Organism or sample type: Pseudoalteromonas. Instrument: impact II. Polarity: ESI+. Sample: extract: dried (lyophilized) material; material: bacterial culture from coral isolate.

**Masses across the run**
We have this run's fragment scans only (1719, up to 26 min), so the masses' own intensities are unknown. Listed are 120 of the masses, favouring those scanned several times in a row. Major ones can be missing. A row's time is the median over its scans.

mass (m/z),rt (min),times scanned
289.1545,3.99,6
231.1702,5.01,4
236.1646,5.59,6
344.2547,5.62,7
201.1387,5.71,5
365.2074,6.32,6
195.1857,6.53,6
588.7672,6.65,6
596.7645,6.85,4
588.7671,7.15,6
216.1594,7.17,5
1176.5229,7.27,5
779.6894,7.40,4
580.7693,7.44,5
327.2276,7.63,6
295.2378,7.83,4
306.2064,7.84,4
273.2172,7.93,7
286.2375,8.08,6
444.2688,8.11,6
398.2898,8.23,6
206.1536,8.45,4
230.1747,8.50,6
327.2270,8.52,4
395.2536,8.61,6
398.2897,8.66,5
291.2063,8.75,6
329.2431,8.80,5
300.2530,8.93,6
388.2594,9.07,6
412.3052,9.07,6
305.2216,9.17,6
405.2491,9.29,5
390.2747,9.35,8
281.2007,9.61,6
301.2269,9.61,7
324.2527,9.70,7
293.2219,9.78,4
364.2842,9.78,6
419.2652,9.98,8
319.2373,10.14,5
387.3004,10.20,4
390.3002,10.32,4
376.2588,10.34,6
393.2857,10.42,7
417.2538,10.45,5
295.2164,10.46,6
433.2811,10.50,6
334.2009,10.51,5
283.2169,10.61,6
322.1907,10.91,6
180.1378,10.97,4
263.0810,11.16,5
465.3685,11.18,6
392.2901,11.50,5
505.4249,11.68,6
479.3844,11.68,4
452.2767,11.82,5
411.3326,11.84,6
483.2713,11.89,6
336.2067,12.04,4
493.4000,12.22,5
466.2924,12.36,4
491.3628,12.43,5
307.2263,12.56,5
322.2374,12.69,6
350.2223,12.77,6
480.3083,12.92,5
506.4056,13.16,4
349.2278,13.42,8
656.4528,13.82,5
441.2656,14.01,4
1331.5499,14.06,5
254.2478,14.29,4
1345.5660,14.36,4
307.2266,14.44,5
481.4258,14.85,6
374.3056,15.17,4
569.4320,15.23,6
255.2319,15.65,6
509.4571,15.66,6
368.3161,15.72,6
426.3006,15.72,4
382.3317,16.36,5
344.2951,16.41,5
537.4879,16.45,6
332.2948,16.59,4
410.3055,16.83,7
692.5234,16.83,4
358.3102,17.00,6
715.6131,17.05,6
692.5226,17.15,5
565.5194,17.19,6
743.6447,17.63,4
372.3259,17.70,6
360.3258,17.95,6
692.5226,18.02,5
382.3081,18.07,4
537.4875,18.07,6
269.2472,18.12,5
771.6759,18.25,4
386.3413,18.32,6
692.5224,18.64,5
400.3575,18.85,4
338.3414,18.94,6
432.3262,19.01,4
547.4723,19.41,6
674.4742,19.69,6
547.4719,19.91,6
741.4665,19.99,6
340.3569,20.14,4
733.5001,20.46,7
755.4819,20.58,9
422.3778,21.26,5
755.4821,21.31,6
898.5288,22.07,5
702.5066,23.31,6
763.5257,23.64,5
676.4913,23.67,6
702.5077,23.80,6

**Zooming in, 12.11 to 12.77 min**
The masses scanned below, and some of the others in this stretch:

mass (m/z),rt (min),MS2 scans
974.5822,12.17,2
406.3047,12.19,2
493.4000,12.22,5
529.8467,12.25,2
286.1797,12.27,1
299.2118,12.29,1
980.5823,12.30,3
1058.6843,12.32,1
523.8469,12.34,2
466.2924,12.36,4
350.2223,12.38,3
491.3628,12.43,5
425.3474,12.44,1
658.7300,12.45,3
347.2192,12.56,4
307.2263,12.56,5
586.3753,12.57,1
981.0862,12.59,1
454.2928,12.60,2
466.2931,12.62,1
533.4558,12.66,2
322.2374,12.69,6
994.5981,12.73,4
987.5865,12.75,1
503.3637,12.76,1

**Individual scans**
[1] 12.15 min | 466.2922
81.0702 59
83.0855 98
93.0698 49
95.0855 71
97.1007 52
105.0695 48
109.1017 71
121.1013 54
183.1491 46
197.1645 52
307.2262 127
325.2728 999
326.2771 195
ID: Fragments are those of a lysophosphatidylethanolamine. Mass fits LPE 17:1, C22H44NO7P, as [M+H]+.
Fragment ions:
  325.2728 = C20H37O3+
  307.2262 = C19H31O3+
  121.1013 = C9H13+
  109.1017 = C8H13+
  105.0695 = C8H9+
  97.1007 = C7H13+
  95.0855 = C7H11+
  93.0698 = C7H9+
  83.0855 = C6H11+
  81.0702 = C6H9+

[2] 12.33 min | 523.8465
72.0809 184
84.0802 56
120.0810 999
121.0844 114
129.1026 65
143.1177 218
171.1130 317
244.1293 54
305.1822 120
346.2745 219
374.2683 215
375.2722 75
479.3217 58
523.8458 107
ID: Low-mass fragments fit 129.1026 C6H13N2O+, 120.0810 C8H10N+, 84.0802 C5H10N+, 72.0809 C4H10N+.

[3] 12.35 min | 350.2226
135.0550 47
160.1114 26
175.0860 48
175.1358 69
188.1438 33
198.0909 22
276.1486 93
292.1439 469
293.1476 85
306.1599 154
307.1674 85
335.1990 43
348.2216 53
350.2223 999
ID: Tentatively CCc1[nH]c(C=C2N=C(c3ccc[nH]3)C=C2OC)c2c1CCCC2CC or a related isomer (C22H27N3O, [M+H]+). (p = 0.51). Likely class: Pyrroles.
Fragment ions:
  350.2223 = precursor
  307.1674 = C19H21N3O+•
  306.1599 = C19H20N3O+ loss of C3H8
  292.1439 = C18H18N3O+ loss of C4H10
  276.1486 = C18H18N3+ loss of C4H10O
  198.0909 = C13H12NO+
  188.1438 = C13H18N+
  175.1358 = C12H17N+•
  175.0860 = C10H11N2O+
  160.1114 = C11H14N+
  135.0550 = C7H7N2O+
Structure candidates for C22H27N3O [M+H]+, most likely first:
  CCc1[nH]c(C=C2N=C(c3ccc[nH]3)C=C2OC)c2c1CCCC2CC: 12%
  COC1=CC(c2ccc[nH]2)=NC1=Cc1[nH]c(C)c2c1C(C(C)C)CCC2 (in silico): 7%
  none of these: 81%

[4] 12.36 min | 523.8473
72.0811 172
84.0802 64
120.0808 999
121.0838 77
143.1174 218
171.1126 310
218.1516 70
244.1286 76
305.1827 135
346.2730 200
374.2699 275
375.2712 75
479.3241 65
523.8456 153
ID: Low-mass fragments fit 120.0808 C8H10N+, 84.0802 C5H10N+, 72.0811 C4H10N+.

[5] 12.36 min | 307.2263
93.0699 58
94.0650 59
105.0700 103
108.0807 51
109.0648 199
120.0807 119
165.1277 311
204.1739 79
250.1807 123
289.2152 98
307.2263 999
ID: Neutral losses: H2O to 289.2152. Low-mass fragments fit 165.1277 C11H17O+, 105.0700 C8H9+, 94.0650 C6H8N+, 93.0699 C7H9+.

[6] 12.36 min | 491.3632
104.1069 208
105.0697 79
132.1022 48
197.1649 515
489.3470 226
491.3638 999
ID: Candidate ion formulas, none certain: C32H47N2O2+, score 0.67. If C32H47N2O2+: fragment formulas: 197.1649 C11H21N2O+, 132.1022 C6H14NO2+, 105.0697 C8H9+, 104.1069 C5H14NO+.

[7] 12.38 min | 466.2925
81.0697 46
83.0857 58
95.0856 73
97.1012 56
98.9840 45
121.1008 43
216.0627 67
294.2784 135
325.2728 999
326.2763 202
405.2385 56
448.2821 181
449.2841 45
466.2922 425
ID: Lipid: LPE 17:1 (C22H44NO7P, [M+H]+). Double-bond position and branching are not determined.
Fragment ions:
  466.2922 = precursor
  448.2821 = C22H43NO6P+ loss of H2O
  405.2385 = C20H38O6P+ loss of C2H7NO
  325.2728 = C20H37O3+
  294.2784 = C19H36NO+
  216.0627 = C5H15NO6P+
  121.1008 = C9H13+
  98.9840 = H4O4P+
  97.1012 = C7H13+
  95.0856 = C7H11+
  83.0857 = C6H11+
  81.0697 = C6H9+

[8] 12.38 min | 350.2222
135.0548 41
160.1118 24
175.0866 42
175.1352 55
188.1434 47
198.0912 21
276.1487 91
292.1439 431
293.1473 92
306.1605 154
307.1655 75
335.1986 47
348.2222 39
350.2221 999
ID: Tentatively CCc1[nH]c(C=C2N=C(c3ccc[nH]3)C=C2OC)c2c1CCCC2CC or a related isomer (C22H27N3O, [M+H]+). (p = 0.51). Likely class: Pyrroles.
Fragment ions:
  350.2221 = precursor
  335.1986 = C21H25N3O+•
  306.1605 = C19H20N3O+ loss of C3H8
  292.1439 = C18H18N3O+ loss of C4H10
  276.1487 = C18H18N3+ loss of C4H10O
  198.0912 = C13H12NO+
  188.1434 = C13H18N+
  175.1352 = C12H17N+•
  175.0866 = C10H11N2O+
  160.1118 = C11H14N+
  135.0548 = C7H7N2O+
Structure candidates for C22H27N3O [M+H]+, most likely first:
  CCc1[nH]c(C=C2N=C(c3ccc[nH]3)C=C2OC)c2c1CCCC2CC: 12%
  COC1=CC(c2ccc[nH]2)=NC1=Cc1[nH]c(C)c2c1C(C(C)C)CCC2 (in silico): 7%
  none of these: 81%

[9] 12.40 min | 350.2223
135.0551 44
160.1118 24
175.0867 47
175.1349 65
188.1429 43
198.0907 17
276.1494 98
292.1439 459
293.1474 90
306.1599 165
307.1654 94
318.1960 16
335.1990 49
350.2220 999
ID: Tentatively CCc1[nH]c(C=C2N=C(c3ccc[nH]3)C=C2OC)c2c1CCCC2CC or a related isomer (C22H27N3O, [M+H]+). (p = 0.51). Likely class: Pyrroles.
Fragment ions:
  350.2220 = precursor
  335.1990 = C21H25N3O+•
  306.1599 = C19H20N3O+ loss of C3H8
  292.1439 = C18H18N3O+ loss of C4H10
  276.1494 = C18H18N3+ loss of C4H10O
  188.1429 = C13H18N+
  175.1349 = C12H17N+•
  175.0867 = C10H11N2O+
  160.1118 = C11H14N+
  135.0551 = C7H7N2O+
Structure candidates for C22H27N3O [M+H]+, most likely first:
  CCc1[nH]c(C=C2N=C(c3ccc[nH]3)C=C2OC)c2c1CCCC2CC: 12%
  COC1=CC(c2ccc[nH]2)=NC1=Cc1[nH]c(C)c2c1C(C(C)C)CCC2 (in silico): 7%
  none of these: 81%

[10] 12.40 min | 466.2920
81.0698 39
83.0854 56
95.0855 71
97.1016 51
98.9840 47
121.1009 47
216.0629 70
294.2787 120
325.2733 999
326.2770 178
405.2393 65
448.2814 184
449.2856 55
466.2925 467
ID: lysophosphatidylethanolamine; LPE 17:1; C22H44NO7P; [M+H]+.
Fragment ions:
  466.2925 = precursor
  448.2814 = C22H43NO6P+ loss of H2O
  405.2393 = C20H38O6P+ loss of C2H7NO
  325.2733 = C20H37O3+
  294.2787 = C19H36NO+
  216.0629 = C5H15NO6P+
  121.1009 = C9H13+
  98.9840 = H4O4P+
  97.1016 = C7H13+
  95.0855 = C7H11+
  83.0854 = C6H11+

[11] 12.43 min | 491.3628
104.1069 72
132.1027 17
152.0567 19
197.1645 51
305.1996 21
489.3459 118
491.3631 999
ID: Candidate ion formulas, none certain: C32H47N2O2+, score 0.63. If right, neutral C32H46N2O2, [M+H]+. If C32H47N2O2+: assigned ions: 305.1996 C21H25N2+, 197.1645 C11H21N2O+, 132.1027 C6H14NO2+, 104.1069 C5H14NO+.

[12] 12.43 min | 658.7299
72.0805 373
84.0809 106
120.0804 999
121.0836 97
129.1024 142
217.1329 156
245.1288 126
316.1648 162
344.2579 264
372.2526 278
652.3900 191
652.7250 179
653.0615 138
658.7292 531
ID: Low-mass fragments fit 129.1024 C6H13N2O+, 120.0804 C8H10N+, 84.0809 C5H10N+, 72.0805 C4H10N+.

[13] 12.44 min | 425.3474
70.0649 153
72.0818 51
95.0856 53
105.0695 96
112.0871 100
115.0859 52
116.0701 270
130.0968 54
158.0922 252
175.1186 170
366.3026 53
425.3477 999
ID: C23H45N4O3+; most likely C23H44N4O3 as [M+H]+. No structure assigned. (p = 0.99). Likely class: Carboxylic acids and derivatives.
Fragment ions:
  425.3477 = precursor
  175.1186 = C6H15N4O2+
  158.0922 = C6H12N3O2+
  130.0968 = C5H12N3O+
  116.0701 = C5H10NO2+
  115.0859 = C5H11N2O+
  112.0871 = C5H10N3+
  105.0695 = C8H9+
  95.0856 = C7H11+
  70.0649 = C4H8N+

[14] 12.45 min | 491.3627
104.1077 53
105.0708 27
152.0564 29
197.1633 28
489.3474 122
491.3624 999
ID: Low-mass fragments fit 105.0708 C8H9+, 104.1077 C5H14NO+.

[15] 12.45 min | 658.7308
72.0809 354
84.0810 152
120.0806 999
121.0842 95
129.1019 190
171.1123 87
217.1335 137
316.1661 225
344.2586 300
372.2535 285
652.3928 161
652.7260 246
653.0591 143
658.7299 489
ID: Low-mass fragments fit 120.0806 C8H10N+, 84.0810 C5H10N+, 72.0809 C4H10N+.

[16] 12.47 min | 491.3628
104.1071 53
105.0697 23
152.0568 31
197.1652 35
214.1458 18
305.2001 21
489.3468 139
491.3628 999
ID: Candidate ion formulas, none certain: C32H47N2O2+, score 0.55. If right, neutral C32H46N2O2, [M+H]+. If C32H47N2O2+: fragments: 305.2001 C21H25N2+, 197.1652 C11H21N2O+, 105.0697 C8H9+, 104.1071 C5H14NO+.

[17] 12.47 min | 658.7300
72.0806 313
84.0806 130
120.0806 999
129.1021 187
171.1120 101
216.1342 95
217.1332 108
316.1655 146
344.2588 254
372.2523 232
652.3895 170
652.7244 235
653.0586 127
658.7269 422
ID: Low-mass fragments fit 120.0806 C8H10N+, 84.0806 C5H10N+, 72.0806 C4H10N+.

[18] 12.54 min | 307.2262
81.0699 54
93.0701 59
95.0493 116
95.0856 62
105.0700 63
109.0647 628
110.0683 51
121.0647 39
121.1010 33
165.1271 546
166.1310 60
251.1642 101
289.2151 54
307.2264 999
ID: C19H31O3+; most likely C19H30O3 as [M+H]+. No structure assigned. (p = 0.73).
Fragment ions:
  307.2264 = precursor
  289.2151 = C19H29O2+ loss of H2O
  251.1642 = C15H23O3+ loss of C4H8
  165.1271 = C11H17O+
  121.1010 = C9H13+
  121.0647 = C8H9O+
  109.0647 = C7H9O+
  105.0700 = C8H9+
  95.0856 = C7H11+
  95.0493 = C6H7O+
  93.0701 = C7H9+
  81.0699 = C6H9+
Structure candidates for C19H30O3 [M+H]+, most likely first:
  9-(3-methyl-5-pentylfuran-2-yl)non-8-enoic acid, CCCCCc1cc(C)c(C=CCCCCCCC(=O)O)o1: 20%
  none of these: 80%

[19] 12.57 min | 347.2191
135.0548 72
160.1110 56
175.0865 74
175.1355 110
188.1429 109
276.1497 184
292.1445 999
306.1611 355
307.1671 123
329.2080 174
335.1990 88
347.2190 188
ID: Ion formula probably C19H32NaO4+. Another ion of the same compound would help confirm this. Some main peaks are unassigned, so the spectrum may be mixed.

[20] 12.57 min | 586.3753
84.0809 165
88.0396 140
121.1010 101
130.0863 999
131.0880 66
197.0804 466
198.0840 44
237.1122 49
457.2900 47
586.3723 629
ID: Low-mass fragments fit 121.1010 C9H13+, 88.0396 C3H6NO2+, 84.0809 C5H10N+.

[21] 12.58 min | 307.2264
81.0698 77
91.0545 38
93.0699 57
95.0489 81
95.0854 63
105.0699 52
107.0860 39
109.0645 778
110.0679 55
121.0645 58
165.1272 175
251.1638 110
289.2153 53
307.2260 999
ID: C19H31O3+; most likely C19H30O3 as [M+H]+. No structure assigned. (p = 0.72).
Fragment ions:
  307.2260 = precursor
  289.2153 = C19H29O2+ loss of H2O
  251.1638 = C15H23O3+ loss of C4H8
  165.1272 = C11H17O+
  121.0645 = C8H9O+
  109.0645 = C7H9O+
  107.0860 = C8H11+
  105.0699 = C8H9+
  95.0854 = C7H11+
  95.0489 = C6H7O+
  93.0699 = C7H9+
  91.0545 = C7H7+
  81.0698 = C6H9+
Structure candidates for C19H30O3 [M+H]+, most likely first:
  9-(3-methyl-5-pentylfuran-2-yl)non-8-enoic acid, CCCCCc1cc(C)c(C=CCCCCCCC(=O)O)o1: 20%
  none of these: 80%

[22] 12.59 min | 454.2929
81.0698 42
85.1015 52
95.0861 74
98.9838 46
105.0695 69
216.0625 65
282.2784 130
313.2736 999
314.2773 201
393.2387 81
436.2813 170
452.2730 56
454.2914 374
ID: lysophosphatidylethanolamine; LPE 16:0; C21H44NO7P; [M+H]+.
Fragment ions:
  454.2914 = precursor
  436.2813 = C21H43NO6P+ loss of H2O
  393.2387 = C19H38O6P+ loss of C2H7NO
  313.2736 = C19H37O3+
  282.2784 = C18H36NO+
  216.0625 = C5H15NO6P+
  105.0695 = C8H9+
  98.9838 = H4O4P+
  95.0861 = C7H11+
  85.1015 = C6H13+
  81.0698 = C6H9+

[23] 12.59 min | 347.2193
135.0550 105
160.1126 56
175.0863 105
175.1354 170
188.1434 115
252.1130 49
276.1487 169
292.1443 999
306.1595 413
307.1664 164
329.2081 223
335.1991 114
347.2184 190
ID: Neutral losses: H2O to 329.2081. Low-mass fragments fit 160.1126 C11H14N+.

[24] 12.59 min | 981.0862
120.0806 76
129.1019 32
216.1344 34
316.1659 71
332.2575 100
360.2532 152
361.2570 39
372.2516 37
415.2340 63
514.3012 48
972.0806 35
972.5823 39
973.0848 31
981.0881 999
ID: Low-mass fragments fit 120.0806 C8H10N+.

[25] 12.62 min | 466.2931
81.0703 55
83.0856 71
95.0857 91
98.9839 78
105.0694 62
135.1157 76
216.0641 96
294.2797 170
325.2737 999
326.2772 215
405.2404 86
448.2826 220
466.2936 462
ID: Level 3: LPE 17:1 | C22H44NO7P | [M+H]+.
Fragment ions:
  466.2936 = precursor
  448.2826 = C22H43NO6P+ loss of H2O
  405.2404 = C20H38O6P+ loss of C2H7NO
  325.2737 = C20H37O3+
  294.2797 = C19H36NO+
  216.0641 = C5H15NO6P+
  105.0694 = C8H9+
  98.9839 = H4O4P+
  95.0857 = C7H11+
  83.0856 = C6H11+
  81.0703 = C6H9+

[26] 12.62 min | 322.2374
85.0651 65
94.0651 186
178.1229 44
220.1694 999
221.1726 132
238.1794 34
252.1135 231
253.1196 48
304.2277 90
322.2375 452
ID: The ion is C19H32NO3+. (p = 0.98).
Fragment ions:
  322.2375 = precursor
  304.2277 = C19H30NO2+ loss of H2O
  220.1694 = C14H22NO+
  178.1229 = C11H16NO+
  94.0651 = C6H8N+
  85.0651 = C5H9O+

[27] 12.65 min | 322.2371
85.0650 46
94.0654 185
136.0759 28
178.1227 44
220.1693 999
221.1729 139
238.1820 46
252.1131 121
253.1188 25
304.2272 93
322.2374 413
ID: The ion is C19H32NO3+. (p = 0.98).
Fragment ions:
  322.2374 = precursor
  304.2272 = C19H30NO2+ loss of H2O
  220.1693 = C14H22NO+
  178.1227 = C11H16NO+
  94.0654 = C6H8N+
  85.0650 = C5H9O+

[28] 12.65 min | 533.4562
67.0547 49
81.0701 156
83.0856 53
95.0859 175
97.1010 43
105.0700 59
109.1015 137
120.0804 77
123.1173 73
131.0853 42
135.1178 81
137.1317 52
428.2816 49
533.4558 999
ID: Candidate ion formulas, none certain: C34H61O4+, score 0.88. If right, neutral C34H60O4, [M+H]+. If C34H61O4+: fragment formulas: 137.1317 C10H17+, 135.1178 C10H15+, 131.0853 C10H11+, 123.1173 C9H15+, 109.1015 C8H13+, 105.0700 C8H9+, 97.1010 C7H13+, 95.0859 C7H11+, 83.0856 C6H11+, 81.0701 C6H9+, 67.0547 C5H7+.

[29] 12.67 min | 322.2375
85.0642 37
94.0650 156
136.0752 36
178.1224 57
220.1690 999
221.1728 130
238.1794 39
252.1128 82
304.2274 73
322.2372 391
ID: The ion is C19H32NO3+. (p = 0.98).
Fragment ions:
  322.2372 = precursor
  304.2274 = C19H30NO2+ loss of H2O
  220.1690 = C14H22NO+
  178.1224 = C11H16NO+
  94.0650 = C6H8N+

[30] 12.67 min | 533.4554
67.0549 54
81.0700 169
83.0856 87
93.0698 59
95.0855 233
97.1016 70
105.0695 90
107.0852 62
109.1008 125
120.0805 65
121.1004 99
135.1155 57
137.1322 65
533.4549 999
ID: Candidate ion formulas, none certain: C34H61O4+, score 0.84. If right, neutral C34H60O4, [M+H]+. If C34H61O4+: fragments: 137.1322 C10H17+, 121.1004 C9H13+, 109.1008 C8H13+, 107.0852 C8H11+, 105.0695 C8H9+, 97.1016 C7H13+, 95.0855 C7H11+, 93.0698 C7H9+, 83.0856 C6H11+, 81.0700 C6H9+, 67.0549 C5H7+.

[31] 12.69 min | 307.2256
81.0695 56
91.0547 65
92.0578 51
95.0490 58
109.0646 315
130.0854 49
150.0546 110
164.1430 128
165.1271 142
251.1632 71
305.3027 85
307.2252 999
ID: The ion is C19H31O3+. This scan alone may not settle the call. (p = 0.96).
Fragment ions:
  307.2252 = precursor
  251.1632 = C15H23O3+ loss of C4H8
  165.1271 = C11H17O+
  109.0646 = C7H9O+
  95.0490 = C6H7O+
  91.0547 = C7H7+
  81.0695 = C6H9+
Structure candidates for C19H30O3 [M+H]+, most likely first:
  9-(3-methyl-5-pentylfuran-2-yl)non-8-enoic acid, CCCCCc1cc(C)c(C=CCCCCCCC(=O)O)o1: 18%
  none of these: 82%

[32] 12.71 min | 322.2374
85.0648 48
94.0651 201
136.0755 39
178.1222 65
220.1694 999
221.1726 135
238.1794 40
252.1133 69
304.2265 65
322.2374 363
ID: The ion is C19H32NO3+. (p = 0.98).
Fragment ions:
  322.2374 = precursor
  304.2265 = C19H30NO2+ loss of H2O
  238.1794 = C14H24NO2+ loss of C5H8O
  220.1694 = C14H22NO+
  178.1222 = C11H16NO+
  94.0651 = C6H8N+
  85.0648 = C5H9O+

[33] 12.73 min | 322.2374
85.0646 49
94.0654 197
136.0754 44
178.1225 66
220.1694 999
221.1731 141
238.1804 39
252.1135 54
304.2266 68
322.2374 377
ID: The ion is C19H32NO3+. (p = 0.98).
Fragment ions:
  322.2374 = precursor
  304.2266 = C19H30NO2+ loss of H2O
  220.1694 = C14H22NO+
  178.1225 = C11H16NO+
  136.0754 = C8H10NO+
  94.0654 = C6H8N+
  85.0646 = C5H9O+

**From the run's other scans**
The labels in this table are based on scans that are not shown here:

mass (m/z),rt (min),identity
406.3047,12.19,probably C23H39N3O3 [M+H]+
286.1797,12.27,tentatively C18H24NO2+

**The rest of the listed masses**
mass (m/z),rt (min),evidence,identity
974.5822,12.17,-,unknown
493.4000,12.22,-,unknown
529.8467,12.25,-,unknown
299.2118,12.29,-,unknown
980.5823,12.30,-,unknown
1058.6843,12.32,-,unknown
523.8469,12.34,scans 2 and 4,unknown
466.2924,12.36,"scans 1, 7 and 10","LPE 17:1, C22H44NO7P [M+H]+"
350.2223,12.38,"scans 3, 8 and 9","tentatively CCc1[nH]c(C=C2N=C(c3ccc[nH]3)C=C2OC)c2c1CCCC2CC or an isomer, C22H27N3O [M+H]+"
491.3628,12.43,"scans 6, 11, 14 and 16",unknown
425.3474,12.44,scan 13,probably C23H44N4O3 [M+H]+
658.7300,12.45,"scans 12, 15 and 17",unknown
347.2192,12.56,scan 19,tentatively C19H32NaO4+ (the spectrum may be mixed)
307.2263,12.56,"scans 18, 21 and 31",probably C19H30O3 [M+H]+
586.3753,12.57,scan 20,unknown
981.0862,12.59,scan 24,unknown
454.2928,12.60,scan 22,"LPE 16:0, C21H44NO7P [M+H]+"
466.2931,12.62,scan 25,"LPE 17:1, C22H44NO7P [M+H]+"
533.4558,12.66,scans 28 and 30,unknown
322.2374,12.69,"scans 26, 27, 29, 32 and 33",C19H32NO3+
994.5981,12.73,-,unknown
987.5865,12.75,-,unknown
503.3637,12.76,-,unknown